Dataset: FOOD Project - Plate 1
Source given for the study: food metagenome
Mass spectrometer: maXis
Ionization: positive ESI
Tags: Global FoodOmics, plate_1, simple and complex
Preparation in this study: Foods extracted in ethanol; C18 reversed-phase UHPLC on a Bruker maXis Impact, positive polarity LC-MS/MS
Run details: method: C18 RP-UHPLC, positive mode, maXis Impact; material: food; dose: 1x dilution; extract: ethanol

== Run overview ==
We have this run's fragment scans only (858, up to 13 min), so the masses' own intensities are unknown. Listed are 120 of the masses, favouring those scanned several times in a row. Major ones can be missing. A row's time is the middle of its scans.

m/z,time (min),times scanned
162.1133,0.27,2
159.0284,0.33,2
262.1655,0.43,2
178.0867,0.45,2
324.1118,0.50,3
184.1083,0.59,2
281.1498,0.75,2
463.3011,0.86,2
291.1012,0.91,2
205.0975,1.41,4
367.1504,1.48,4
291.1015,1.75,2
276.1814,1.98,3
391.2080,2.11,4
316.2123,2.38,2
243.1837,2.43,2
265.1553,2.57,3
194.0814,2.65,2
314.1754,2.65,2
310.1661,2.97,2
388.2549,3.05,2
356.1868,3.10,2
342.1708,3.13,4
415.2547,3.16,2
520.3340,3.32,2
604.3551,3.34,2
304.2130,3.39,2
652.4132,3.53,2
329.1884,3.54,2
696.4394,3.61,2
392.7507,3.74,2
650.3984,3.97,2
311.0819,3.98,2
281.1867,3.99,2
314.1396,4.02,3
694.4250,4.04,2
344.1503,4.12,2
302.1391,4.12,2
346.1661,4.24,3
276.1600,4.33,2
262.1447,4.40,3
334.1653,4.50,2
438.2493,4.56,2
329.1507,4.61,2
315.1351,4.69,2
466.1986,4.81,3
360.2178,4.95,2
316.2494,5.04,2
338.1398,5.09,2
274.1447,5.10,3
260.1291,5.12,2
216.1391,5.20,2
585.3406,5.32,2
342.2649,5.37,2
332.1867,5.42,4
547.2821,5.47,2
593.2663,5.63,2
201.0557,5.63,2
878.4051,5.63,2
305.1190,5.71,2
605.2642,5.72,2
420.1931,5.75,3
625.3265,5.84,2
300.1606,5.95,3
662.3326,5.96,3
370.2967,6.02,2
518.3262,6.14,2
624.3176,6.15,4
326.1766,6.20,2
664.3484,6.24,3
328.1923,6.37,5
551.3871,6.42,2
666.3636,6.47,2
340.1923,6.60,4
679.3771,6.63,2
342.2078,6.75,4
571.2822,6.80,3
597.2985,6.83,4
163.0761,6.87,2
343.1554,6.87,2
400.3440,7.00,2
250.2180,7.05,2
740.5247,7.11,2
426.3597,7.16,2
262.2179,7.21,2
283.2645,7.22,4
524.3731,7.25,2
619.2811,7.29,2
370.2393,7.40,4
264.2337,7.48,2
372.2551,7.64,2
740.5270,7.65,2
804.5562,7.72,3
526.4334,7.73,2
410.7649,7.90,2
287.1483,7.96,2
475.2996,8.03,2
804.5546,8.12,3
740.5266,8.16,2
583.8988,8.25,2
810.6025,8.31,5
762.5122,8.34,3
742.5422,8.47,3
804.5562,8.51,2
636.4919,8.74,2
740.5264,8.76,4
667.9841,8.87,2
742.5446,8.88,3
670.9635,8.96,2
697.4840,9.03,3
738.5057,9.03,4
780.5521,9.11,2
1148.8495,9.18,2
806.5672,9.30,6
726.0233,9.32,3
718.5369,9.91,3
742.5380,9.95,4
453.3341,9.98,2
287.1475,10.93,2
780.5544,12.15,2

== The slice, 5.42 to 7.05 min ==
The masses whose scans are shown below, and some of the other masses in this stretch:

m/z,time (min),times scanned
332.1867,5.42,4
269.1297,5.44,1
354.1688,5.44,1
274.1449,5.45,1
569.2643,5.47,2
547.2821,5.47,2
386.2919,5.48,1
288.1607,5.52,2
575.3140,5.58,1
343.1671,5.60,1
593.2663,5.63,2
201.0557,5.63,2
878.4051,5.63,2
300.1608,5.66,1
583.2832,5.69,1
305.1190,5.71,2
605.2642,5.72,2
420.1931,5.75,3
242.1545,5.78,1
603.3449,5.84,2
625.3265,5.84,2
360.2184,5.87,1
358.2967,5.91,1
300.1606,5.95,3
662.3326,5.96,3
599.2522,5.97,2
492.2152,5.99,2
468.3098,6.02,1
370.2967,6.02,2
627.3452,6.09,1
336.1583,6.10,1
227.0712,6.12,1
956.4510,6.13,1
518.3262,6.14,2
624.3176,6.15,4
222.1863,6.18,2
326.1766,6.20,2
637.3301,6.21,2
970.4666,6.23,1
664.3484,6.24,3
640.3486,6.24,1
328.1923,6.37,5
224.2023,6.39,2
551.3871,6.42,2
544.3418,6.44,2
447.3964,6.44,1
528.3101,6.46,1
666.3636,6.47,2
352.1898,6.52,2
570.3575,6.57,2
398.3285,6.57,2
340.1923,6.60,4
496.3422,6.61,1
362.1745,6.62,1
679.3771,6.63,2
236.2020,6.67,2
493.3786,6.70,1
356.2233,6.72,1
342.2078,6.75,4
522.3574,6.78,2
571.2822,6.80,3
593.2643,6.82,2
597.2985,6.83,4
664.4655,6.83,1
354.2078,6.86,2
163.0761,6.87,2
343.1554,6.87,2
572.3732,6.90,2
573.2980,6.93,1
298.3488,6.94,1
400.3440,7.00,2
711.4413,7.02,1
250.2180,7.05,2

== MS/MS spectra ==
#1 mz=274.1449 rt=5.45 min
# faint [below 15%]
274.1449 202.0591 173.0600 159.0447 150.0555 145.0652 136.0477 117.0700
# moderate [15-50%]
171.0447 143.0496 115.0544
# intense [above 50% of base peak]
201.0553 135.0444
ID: Level 2: Piperlonguminine | C16H19NO3 | [M+H]+ | CC(C)CNC(=O)C=CC=Cc1ccc2c(c1)OCO2.
Peak formulas, by exact mass: 274.1449: precursor; 201.0553: C12H9O3+ (loss of C4H11N); 173.0600: C11H9O2+; 171.0447: C11H7O2+; 159.0447: C10H7O2+; 150.0555: C8H8NO2+; 145.0652: C10H9O+; 143.0496: C10H7O+; 135.0444: C8H7O2+; 117.0700: C9H9+; 115.0544: C9H7+

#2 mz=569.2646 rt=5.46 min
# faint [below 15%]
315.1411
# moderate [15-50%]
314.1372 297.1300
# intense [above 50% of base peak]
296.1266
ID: Appears at about the same time as scan 1, and the two masses fit one molecule, C16H19NO3, as [M+H]+ there and [2M+Na]+ here. So this ion is probably C32H38N2NaO6+.
Peak formulas, by exact mass: 314.1372: C16H21NNaO4+; 296.1266: C16H19NNaO3+

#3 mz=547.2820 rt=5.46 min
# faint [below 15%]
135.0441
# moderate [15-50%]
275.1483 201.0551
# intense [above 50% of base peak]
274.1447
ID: Elutes with scan 1, and together they fit one molecule, C16H19NO3, as [M+H]+ there and [2M+H]+ here. So this ion is probably C32H39N2O6+.
Peak formulas, by exact mass: 274.1447: C16H20NO3+; 201.0551: C12H9O3+; 135.0441: C8H7O2+

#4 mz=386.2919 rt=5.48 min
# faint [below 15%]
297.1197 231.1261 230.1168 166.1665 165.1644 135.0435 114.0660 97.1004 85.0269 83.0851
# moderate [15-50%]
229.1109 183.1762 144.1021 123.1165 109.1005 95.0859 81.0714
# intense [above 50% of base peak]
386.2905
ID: Likely formula C21H39NO5 ([M+H]+, ion C21H40NO5+). (p = 0.81).
Peak formulas, by exact mass: 386.2905: precursor; 165.1644: C12H21+; 144.1021: C7H14NO2+; 135.0435: C8H7O2+; 123.1165: C9H15+; 109.1005: C8H13+; 97.1004: C7H13+; 95.0859: C7H11+; 83.0851: C6H11+

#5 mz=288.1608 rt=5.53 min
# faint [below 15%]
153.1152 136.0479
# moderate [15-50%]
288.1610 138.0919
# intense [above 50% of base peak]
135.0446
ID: C17H21NO3, seen as [M+H]+. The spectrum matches Piperanine, O=C(C=CCCc1ccc2c(c1)OCO2)N1CCCCC1 (MSI level 2).
Peak formulas, by exact mass: 288.1610: precursor; 138.0919: C8H12NO+; 135.0446: C8H7O2+ methylenedioxybenzyl or methoxybenzoyl

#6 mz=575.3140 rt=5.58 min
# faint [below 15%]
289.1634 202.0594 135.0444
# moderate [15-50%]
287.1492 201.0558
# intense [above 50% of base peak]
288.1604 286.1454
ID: Appears at about the same time as scan 5, and the two masses fit one molecule, C17H21NO3, as [M+H]+ there and [2M+H]+ here. That would make the ion C34H43N2O6+.
Peak formulas, by exact mass: 288.1604: C17H22NO3+; 286.1454: C17H20NO3+; 201.0558: C12H9O3+; 135.0444: C8H7O2+

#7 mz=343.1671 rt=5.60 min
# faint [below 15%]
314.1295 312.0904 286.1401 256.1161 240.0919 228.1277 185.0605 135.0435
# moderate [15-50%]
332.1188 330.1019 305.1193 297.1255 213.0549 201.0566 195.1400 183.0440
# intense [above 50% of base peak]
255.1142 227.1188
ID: Likely formula C19H22N2O4 ([M+H]+, ion C19H23N2O4+). (p = 0.78).
Peak formulas, by exact mass: 297.1255: C17H17N2O3+ (loss of C2H6O); 255.1142: C15H15N2O2+ (loss of C4H8O2); 228.1277: C14H16N2O+•; 227.1188: C14H15N2O+; 213.0549: C13H9O3+; 185.0605: C12H9O2+; 183.0440: C12H7O2+; 135.0435: C8H7O2+

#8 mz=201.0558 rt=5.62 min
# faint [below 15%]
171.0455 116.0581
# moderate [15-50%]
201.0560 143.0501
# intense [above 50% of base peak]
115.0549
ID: Ion formula C12H9O3+; adduct and structure open. (p = 1.00). Likely class: Benzodioxoles.
Peak formulas, by exact mass: 201.0560: precursor; 171.0455: C11H7O2+ (loss of CH2O); 143.0501: C10H7O+ (loss of C2H2O2); 115.0549: C9H7+ (loss of C3H2O3)

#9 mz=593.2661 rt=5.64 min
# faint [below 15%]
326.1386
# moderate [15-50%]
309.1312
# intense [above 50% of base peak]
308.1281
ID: Ion formula C34H38N2NaO6+; adduct and structure open. (p = 0.96)

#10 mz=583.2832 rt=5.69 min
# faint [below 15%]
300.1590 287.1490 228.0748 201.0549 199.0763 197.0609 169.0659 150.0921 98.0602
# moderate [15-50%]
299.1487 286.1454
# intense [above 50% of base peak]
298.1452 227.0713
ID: Ion formula C35H39N2O6+; adduct and structure open. (p = 0.94).
Peak formulas, by exact mass: 300.1590: C18H22NO3+; 298.1452: C18H20NO3+; 286.1454: C17H20NO3+; 227.0713: C14H11O3+; 201.0549: C12H9O3+; 199.0763: C13H11O2+; 197.0609: C13H9O2+; 169.0659: C12H9O+; 150.0921: C9H12NO+; 98.0602: C5H8NO+

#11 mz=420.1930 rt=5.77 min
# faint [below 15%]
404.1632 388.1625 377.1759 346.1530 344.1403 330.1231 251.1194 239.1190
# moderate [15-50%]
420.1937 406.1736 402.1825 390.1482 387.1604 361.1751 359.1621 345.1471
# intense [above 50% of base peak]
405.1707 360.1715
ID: Likely formula C24H25N3O4 ([M+H]+, ion C24H26N3O4+). (p = 0.88).
Peak formulas, by exact mass: 420.1937: precursor; 405.1707: C23H23N3O4+•; 404.1632: C23H22N3O4+ (loss of CH4); 402.1825: C24H24N3O3+ (loss of H2O); 390.1482: C22H20N3O4+ (loss of C2H6); 387.1604: C23H21N3O3+•; 360.1715: C22H22N3O2+ (loss of C2H4O2); 359.1621: C22H21N3O2+•; 344.1403: C21H18N3O2+ (loss of C3H8O2); 330.1231: C20H16N3O2+ (loss of C4H10O2); 251.1194: C16H15N2O+; 239.1190: C15H15N2O+

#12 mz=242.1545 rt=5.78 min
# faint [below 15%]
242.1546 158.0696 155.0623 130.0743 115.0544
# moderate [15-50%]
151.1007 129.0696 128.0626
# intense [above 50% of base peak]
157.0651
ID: Ion formula C16H20NO+; adduct and structure open. (p = 1.00).
Peak formulas, by exact mass: 242.1546: precursor; 157.0651: C11H9O+ (loss of C5H11N); 129.0696: C10H9+; 128.0626: C10H8+•; 115.0544: C9H7+

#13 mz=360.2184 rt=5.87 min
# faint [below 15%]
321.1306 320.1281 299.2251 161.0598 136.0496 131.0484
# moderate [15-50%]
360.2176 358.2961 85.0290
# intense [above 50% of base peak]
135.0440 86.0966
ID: Ion formula C21H30NO4+; adduct and structure open. (p = 1.00). Likely class: Benzodioxoles.
Peak formulas, by exact mass: 360.2176: precursor; 161.0598: C10H9O2+; 135.0440: C8H7O2+; 86.0966: C5H12N+; 85.0290: C4H5O2+

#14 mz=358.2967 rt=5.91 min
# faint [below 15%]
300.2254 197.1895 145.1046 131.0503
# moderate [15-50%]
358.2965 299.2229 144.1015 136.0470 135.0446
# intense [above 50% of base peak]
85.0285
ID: [M+H]+ of CAR 13:0, C20H39NO4 (rule-based lipid annotation).
Peak formulas, by exact mass: 358.2965: precursor; 299.2229: C17H31O4+ (loss of C3H9N); 197.1895: C13H25O+; 144.1015: C7H14NO2+; 135.0446: C8H7O2+; 131.0503: C9H7O+; 85.0285: C4H5O2+

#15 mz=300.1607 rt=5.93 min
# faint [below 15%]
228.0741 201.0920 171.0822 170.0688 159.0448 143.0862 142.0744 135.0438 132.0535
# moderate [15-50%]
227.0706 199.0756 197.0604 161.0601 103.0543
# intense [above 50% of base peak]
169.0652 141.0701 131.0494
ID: Ion formula C18H22NO3+; adduct and structure open. (p = 1.00).
Peak formulas, by exact mass: 227.0706: C14H11O3+ (loss of C4H11N); 201.0920: C13H13O2+ (loss of C5H9NO); 199.0756: C13H11O2+; 197.0604: C13H9O2+; 169.0652: C12H9O+; 161.0601: C10H9O2+; 159.0448: C10H7O2+; 143.0862: C11H11+; 141.0701: C11H9+; 135.0438: C8H7O2+; 131.0494: C9H7O+; 103.0543: C8H7+

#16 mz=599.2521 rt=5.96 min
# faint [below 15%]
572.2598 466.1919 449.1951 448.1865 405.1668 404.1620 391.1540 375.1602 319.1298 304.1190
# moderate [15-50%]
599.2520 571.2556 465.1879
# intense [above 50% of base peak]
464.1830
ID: Neutral losses: CO to 571.2556. Tentative formulas, best first: C33H35N4O7+, score 0.20. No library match.

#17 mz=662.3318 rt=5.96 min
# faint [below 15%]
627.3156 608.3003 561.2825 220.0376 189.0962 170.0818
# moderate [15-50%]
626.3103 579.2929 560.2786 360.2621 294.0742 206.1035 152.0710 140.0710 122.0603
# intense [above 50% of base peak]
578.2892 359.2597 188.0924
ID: Best ion formula, uncertain: C31H53NO12P+. (p = 0.67).
Candidates for C31H52NO12P [M+H]+, with the chance of each: CCC=CCC=CCC=CCC=CCC=CCCCC(=O)OCC(O)COP(=O)(O)OCCNCC1(O)OCC(O)C(O)C1O (in silico) (11%); CCC=CCC=CCC=CCC=CCC=CCCCC(=O)OC(CO)COP(=O)(O)OCCNCC1(O)OCC(O)C(O)C1O (in silico) (5%); not listed (84%)
Peak formulas, by exact mass: 626.3103: C31H49NO10P+ (loss of 2 H2O); 608.3003: C31H47NO9P+ (loss of 3 H2O); 578.2892: C30H45NO8P+; 560.2786: C30H43NO7P+; 359.2597: C23H35O3+; 294.0742: C10H17NO7P+; 220.0376: C7H11NO5P+; 206.1035: C8H16NO5+; 188.0924: C8H14NO4+; 170.0818: C8H12NO3+; 152.0710: C8H10NO2+; 140.0710: C7H10NO2+; 122.0603: C7H8NO+

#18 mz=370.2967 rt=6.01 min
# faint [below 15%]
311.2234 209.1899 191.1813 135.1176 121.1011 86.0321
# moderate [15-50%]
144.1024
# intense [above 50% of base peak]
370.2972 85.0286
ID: CAR 14:1, C21H39NO4, [M+H]+; acylcarnitine by its class-specific fragments.
Peak formulas, by exact mass: 370.2972: precursor; 311.2234: C18H31O4+ (loss of C3H9N); 209.1899: C14H25O+; 144.1024: C7H14NO2+; 135.1176: C10H15+; 121.1011: C9H13+; 85.0286: C4H5O2+

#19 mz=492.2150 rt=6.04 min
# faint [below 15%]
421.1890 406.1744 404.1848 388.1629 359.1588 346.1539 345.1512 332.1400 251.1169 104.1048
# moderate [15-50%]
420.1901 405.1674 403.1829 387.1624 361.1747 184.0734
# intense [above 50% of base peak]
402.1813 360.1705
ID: Neutral losses: C5H8O4 to 360.1705. Tentative formulas, best first: C27H30N3O6+, score 0.12. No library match.

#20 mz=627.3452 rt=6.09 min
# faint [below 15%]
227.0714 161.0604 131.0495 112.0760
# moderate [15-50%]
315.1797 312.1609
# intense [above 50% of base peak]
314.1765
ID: Ion formula C38H47N2O6+; adduct and structure open. (p = 0.94). Likely class: Benzodioxoles.
Peak formulas, by exact mass: 314.1765: C19H24NO3+; 312.1609: C19H22NO3+; 227.0714: C14H11O3+; 161.0604: C10H9O2+; 131.0495: C9H7O+; 112.0760: C6H10NO+

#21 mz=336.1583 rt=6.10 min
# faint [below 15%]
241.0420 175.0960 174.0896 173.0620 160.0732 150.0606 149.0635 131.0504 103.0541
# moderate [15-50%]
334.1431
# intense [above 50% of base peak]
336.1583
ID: Ion formula C19H23NNaO3+; adduct and structure open. This ion alone may not settle the call.

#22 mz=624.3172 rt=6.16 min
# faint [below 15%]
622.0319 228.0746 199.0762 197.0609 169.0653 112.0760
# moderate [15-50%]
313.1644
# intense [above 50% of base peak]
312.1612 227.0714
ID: Tentative formulas, best first: C35H46NO9+, score 0.12. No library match.

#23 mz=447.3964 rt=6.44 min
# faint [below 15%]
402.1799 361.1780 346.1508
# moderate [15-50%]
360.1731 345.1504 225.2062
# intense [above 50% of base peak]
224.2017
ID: A weak lead: FA 10:2 amide of isobutylamine, C14H25NO, [2M+H]+. This ion alone may not settle the call. (p = 0.53).
Peak formulas, by exact mass: 224.2017: C14H26NO+

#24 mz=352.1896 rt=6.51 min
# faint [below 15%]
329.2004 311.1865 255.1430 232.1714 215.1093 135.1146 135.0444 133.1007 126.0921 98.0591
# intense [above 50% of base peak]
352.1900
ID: Best ion formula, uncertain: C20H27NNaO3+. (p = 0.74). Likely class: Benzodioxoles. This ion alone may not settle the call.
Peak formulas, by exact mass: 352.1900: precursor; 329.2004: C20H27NO3+•; 311.1865: C18H26NNaO2+•; 232.1714: C15H22NO+; 135.0444: C8H7O2+; 133.1007: C10H13+; 126.0921: C7H12NO+

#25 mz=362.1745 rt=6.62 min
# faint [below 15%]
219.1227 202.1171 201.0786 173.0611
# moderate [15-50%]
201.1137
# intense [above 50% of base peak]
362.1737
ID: Tentatively Dehydropipernonaline, O=C(C=CC=CCCC=Cc1ccc2c(c1)OCO2)N1CCCCC1 (C21H25NO3, [M+Na]+). (p = 0.58). Likely class: Benzodioxoles. This ion alone may not settle the call.
Peak formulas, by exact mass: 362.1737: precursor; 201.1137: C11H16NNaO+•; 173.0611: C11H9O2+

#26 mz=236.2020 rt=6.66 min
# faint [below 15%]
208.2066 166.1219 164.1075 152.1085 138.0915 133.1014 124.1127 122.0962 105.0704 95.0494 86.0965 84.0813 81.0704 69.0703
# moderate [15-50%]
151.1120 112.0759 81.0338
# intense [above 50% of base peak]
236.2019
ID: Probably FA 10:2 amide of piperidine, C15H25NO, as [M+H]+. (p = 0.76).
Peak formulas, by exact mass: 236.2019: precursor; 208.2066: C14H26N+ (loss of CO); 166.1219: C10H16NO+ (loss of C5H10); 164.1075: C10H14NO+ (loss of C5H12); 151.1120: C10H15O+ (loss of C5H11N); 138.0915: C8H12NO+ (loss of C7H14); 133.1014: C10H13+; 124.1127: C8H14N+; 122.0962: C8H12N+; 112.0759: C6H10NO+; 105.0704: C8H9+; 95.0494: C6H7O+; 86.0965: C5H12N+; 84.0813: C5H10N+; 81.0704: C6H9+; 81.0338: C5H5O+; 69.0703: C5H9+

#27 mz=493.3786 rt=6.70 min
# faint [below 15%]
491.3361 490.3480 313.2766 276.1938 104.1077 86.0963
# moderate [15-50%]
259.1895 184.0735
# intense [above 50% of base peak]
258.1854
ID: Elutes with scan 26, and together they fit one molecule, C15H25NO, as [M+H]+ there and [2M+Na]+ here. From this scan alone: Low-mass fragments fit 104.1077 C5H14NO+, 86.0963 C5H12N+. No confident formula. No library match.

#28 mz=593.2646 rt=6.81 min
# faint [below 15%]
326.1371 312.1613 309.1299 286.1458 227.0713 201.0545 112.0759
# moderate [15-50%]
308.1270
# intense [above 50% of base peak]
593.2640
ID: Best ion formula, uncertain: C34H38N2NaO6+. (p = 0.88).
Peak formulas, by exact mass: 593.2640: precursor; 326.1371: C17H21NNaO4+; 312.1613: C19H22NO3+; 286.1458: C17H20NO3+; 227.0713: C14H11O3+; 201.0545: C12H9O3+; 112.0759: C6H10NO+

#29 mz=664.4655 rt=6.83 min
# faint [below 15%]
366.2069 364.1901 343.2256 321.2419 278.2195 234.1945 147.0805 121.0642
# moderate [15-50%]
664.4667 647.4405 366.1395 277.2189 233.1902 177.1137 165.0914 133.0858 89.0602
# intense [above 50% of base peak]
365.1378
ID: Best ion formula, uncertain: C34H66NO11+. (p = 0.59).
Peak formulas, by exact mass: 664.4667: precursor; 647.4405: C34H63O11+ (loss of NH3); 364.1901: C23H26NO3+; 343.2256: C22H31O3+; 321.2419: C20H33O3+; 233.1902: C16H25O+; 177.1137: C8H17O4+; 165.0914: C10H13O2+; 147.0805: C10H11O+; 133.0858: C6H13O3+; 121.0642: C8H9O+; 89.0602: C4H9O2+

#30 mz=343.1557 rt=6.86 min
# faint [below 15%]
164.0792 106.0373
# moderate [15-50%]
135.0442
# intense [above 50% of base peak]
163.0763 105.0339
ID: Tentatively Di(propylene glycol) dibenzoate, CC(COCC(C)OC(=O)c1ccccc1)OC(=O)c1ccccc1 (C20H22O5, [M+H]+). (p = 0.59).
Candidates for C20H22O5 [M+H]+, with the chance of each: Di(propylene glycol) dibenzoate, CC(COCC(C)OC(=O)c1ccccc1)OC(=O)c1ccccc1 (59%); 2-(2-benzoyloxypropoxy)propyl benzoate, CC(COC(=O)c1ccccc1)OCC(C)OC(=O)c1ccccc1 (11%); 3-(3-benzoyloxypropoxy)propyl benzoate, O=C(OCCCOCCCOC(=O)c1ccccc1)c1ccccc1 (10%); 2-(1-benzoyloxypropan-2-yloxy)propyl benzoate, CC(COC(=O)c1ccccc1)OC(C)COC(=O)c1ccccc1 (9%); not listed (11%)
Peak formulas, by exact mass: 163.0763: C10H11O2+; 135.0442: C8H7O2+; 105.0339: C7H5O+

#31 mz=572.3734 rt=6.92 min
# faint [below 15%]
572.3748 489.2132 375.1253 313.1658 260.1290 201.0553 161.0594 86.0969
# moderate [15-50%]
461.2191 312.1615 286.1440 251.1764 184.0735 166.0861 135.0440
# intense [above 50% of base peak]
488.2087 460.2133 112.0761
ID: Ion formula C30H55NO7P+; adduct and structure open. (p = 0.98). Likely class: Glycerophospholipids. A better scan would help confirm this.
Peak formulas, by exact mass: 572.3748: precursor; 312.1615: C19H22NO3+; 260.1290: C15H18NO3+; 251.1764: C12H28O3P+; 201.0553: C12H9O3+; 184.0735: C5H15NO4P+; 166.0861: C9H12NO2+; 161.0594: C10H9O2+; 135.0440: C8H7O2+; 112.0761: C6H10NO+; 86.0969: C5H12N+

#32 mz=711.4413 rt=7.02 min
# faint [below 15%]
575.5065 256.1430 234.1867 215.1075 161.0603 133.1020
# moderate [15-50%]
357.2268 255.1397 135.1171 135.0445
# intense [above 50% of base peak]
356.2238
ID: Possibly a dimer of the ion at 356.2238. Low-mass fragments fit 135.1171 C10H15+, 133.1020 C10H13+. No confident formula. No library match.

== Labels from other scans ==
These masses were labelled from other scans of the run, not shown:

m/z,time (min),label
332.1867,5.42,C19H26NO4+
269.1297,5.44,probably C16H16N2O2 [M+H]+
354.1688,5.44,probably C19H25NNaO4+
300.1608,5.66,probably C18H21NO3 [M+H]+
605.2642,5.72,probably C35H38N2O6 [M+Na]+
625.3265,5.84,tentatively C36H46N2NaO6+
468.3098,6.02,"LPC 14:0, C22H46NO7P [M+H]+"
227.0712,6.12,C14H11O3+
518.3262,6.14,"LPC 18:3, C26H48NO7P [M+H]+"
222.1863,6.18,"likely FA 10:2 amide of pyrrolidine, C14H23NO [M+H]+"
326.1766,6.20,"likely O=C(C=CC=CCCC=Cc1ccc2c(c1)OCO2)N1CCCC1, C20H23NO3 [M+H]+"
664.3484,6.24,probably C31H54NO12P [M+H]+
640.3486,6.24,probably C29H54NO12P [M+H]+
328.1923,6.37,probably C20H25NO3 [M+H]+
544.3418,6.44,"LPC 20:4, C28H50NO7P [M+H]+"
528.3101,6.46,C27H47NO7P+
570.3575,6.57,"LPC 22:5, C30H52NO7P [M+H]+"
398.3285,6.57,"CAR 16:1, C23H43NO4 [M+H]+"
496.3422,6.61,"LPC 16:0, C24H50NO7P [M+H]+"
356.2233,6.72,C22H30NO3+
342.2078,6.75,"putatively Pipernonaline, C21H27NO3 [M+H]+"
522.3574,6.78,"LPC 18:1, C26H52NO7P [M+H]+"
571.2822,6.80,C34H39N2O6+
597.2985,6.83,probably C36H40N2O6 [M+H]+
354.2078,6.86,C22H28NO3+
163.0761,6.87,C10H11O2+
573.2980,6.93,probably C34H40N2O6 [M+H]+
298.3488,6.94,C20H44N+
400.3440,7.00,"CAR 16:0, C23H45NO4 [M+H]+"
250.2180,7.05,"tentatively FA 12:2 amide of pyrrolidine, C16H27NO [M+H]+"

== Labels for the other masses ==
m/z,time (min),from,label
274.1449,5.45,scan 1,"putatively Piperlonguminine, C16H19NO3 [M+H]+"
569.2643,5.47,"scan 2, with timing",probably [2M+Na]+ of the molecule that gives 274.1449 (putatively Piperlonguminine)
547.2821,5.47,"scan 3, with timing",probably [2M+H]+ of the molecule that gives 274.1449 (putatively Piperlonguminine)
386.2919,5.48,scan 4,probably C21H39NO5 [M+H]+
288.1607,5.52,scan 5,"putatively Piperanine, C17H21NO3 [M+H]+"
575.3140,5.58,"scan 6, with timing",probably [2M+H]+ of the molecule that gives 288.1607 (putatively Piperanine)
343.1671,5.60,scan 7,probably C19H22N2O4 [M+H]+
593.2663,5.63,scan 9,C34H38N2NaO6+
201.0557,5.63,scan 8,C12H9O3+
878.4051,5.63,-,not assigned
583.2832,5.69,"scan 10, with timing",probably [M+H]+ of the molecule that gives 605.2642 (C35H38N2O6)
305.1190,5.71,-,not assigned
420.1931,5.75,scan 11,probably C24H25N3O4 [M+H]+
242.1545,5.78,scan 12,C16H20NO+
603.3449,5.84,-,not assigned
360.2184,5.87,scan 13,C21H30NO4+
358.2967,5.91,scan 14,"CAR 13:0, C20H39NO4 [M+H]+"
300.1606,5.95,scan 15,C18H22NO3+
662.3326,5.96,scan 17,tentatively C31H53NO12P+
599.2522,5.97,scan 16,not assigned
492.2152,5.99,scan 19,not assigned
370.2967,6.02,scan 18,"CAR 14:1, C21H39NO4 [M+H]+"
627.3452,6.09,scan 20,C38H47N2O6+
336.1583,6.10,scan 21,probably C19H23NNaO3+
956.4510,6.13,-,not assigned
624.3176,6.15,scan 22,not assigned
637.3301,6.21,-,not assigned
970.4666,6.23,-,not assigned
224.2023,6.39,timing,probably [M+H]+ of the molecule that gives 447.3964 (tentatively FA 10:2 amide of isobutylamine)
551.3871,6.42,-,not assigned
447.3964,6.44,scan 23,"tentatively FA 10:2 amide of isobutylamine, C14H25NO [2M+H]+"
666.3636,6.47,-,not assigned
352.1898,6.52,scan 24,tentatively C20H27NNaO3+
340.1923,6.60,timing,probably [M+H]+ of the molecule that gives 362.1745 (tentatively Dehydropipernonaline)
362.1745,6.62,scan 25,"tentatively Dehydropipernonaline, C21H25NO3 [M+Na]+"
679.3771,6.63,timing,probably [2M+H]+ of the molecule that gives 362.1745 (tentatively Dehydropipernonaline)
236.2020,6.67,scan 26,"likely FA 10:2 amide of piperidine, C15H25NO [M+H]+"
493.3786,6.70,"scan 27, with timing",probably [2M+Na]+ of the molecule that gives 236.2020 (likely FA 10:2 amide of piperidine)
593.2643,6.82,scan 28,tentatively C34H38N2NaO6+
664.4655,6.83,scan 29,tentatively C34H66NO11+
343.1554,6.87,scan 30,"tentatively Di(propylene glycol) dibenzoate, C20H22O5 [M+H]+, usually a lab contaminant"
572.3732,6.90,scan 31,probably C30H55NO7P+
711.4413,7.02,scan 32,not assigned

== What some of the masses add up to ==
- At 5.45 min, 3 masses probably come from one molecule, putatively Piperlonguminine (C16H19NO3): 274.1449 [M+H]+, 547.2821 [2M+H]+ and 569.2643 [2M+Na]+.
- At 5.52 min, 2 masses probably come from one molecule, putatively Piperanine (C17H21NO3): 288.1607 [M+H]+ and 575.3140 [2M+H]+.
- At 5.72 min, 2 masses probably come from one molecule, C35H38N2O6: 605.2642 [M+Na]+ and 583.2832 [M+H]+.
- At 6.44 min, 2 masses probably come from one molecule, tentatively FA 10:2 amide of isobutylamine (C14H25NO): 447.3964 [2M+H]+ and 224.2023 [M+H]+.
- At 6.62 min, 3 masses probably come from one molecule, tentatively Dehydropipernonaline (C21H25NO3): 362.1745 [M+Na]+, 340.1923 [M+H]+ and 679.3771 [2M+H]+.
- At 6.67 min, 2 masses probably come from one molecule, likely FA 10:2 amide of piperidine (C15H25NO): 236.2020 [M+H]+ and 493.3786 [2M+Na]+.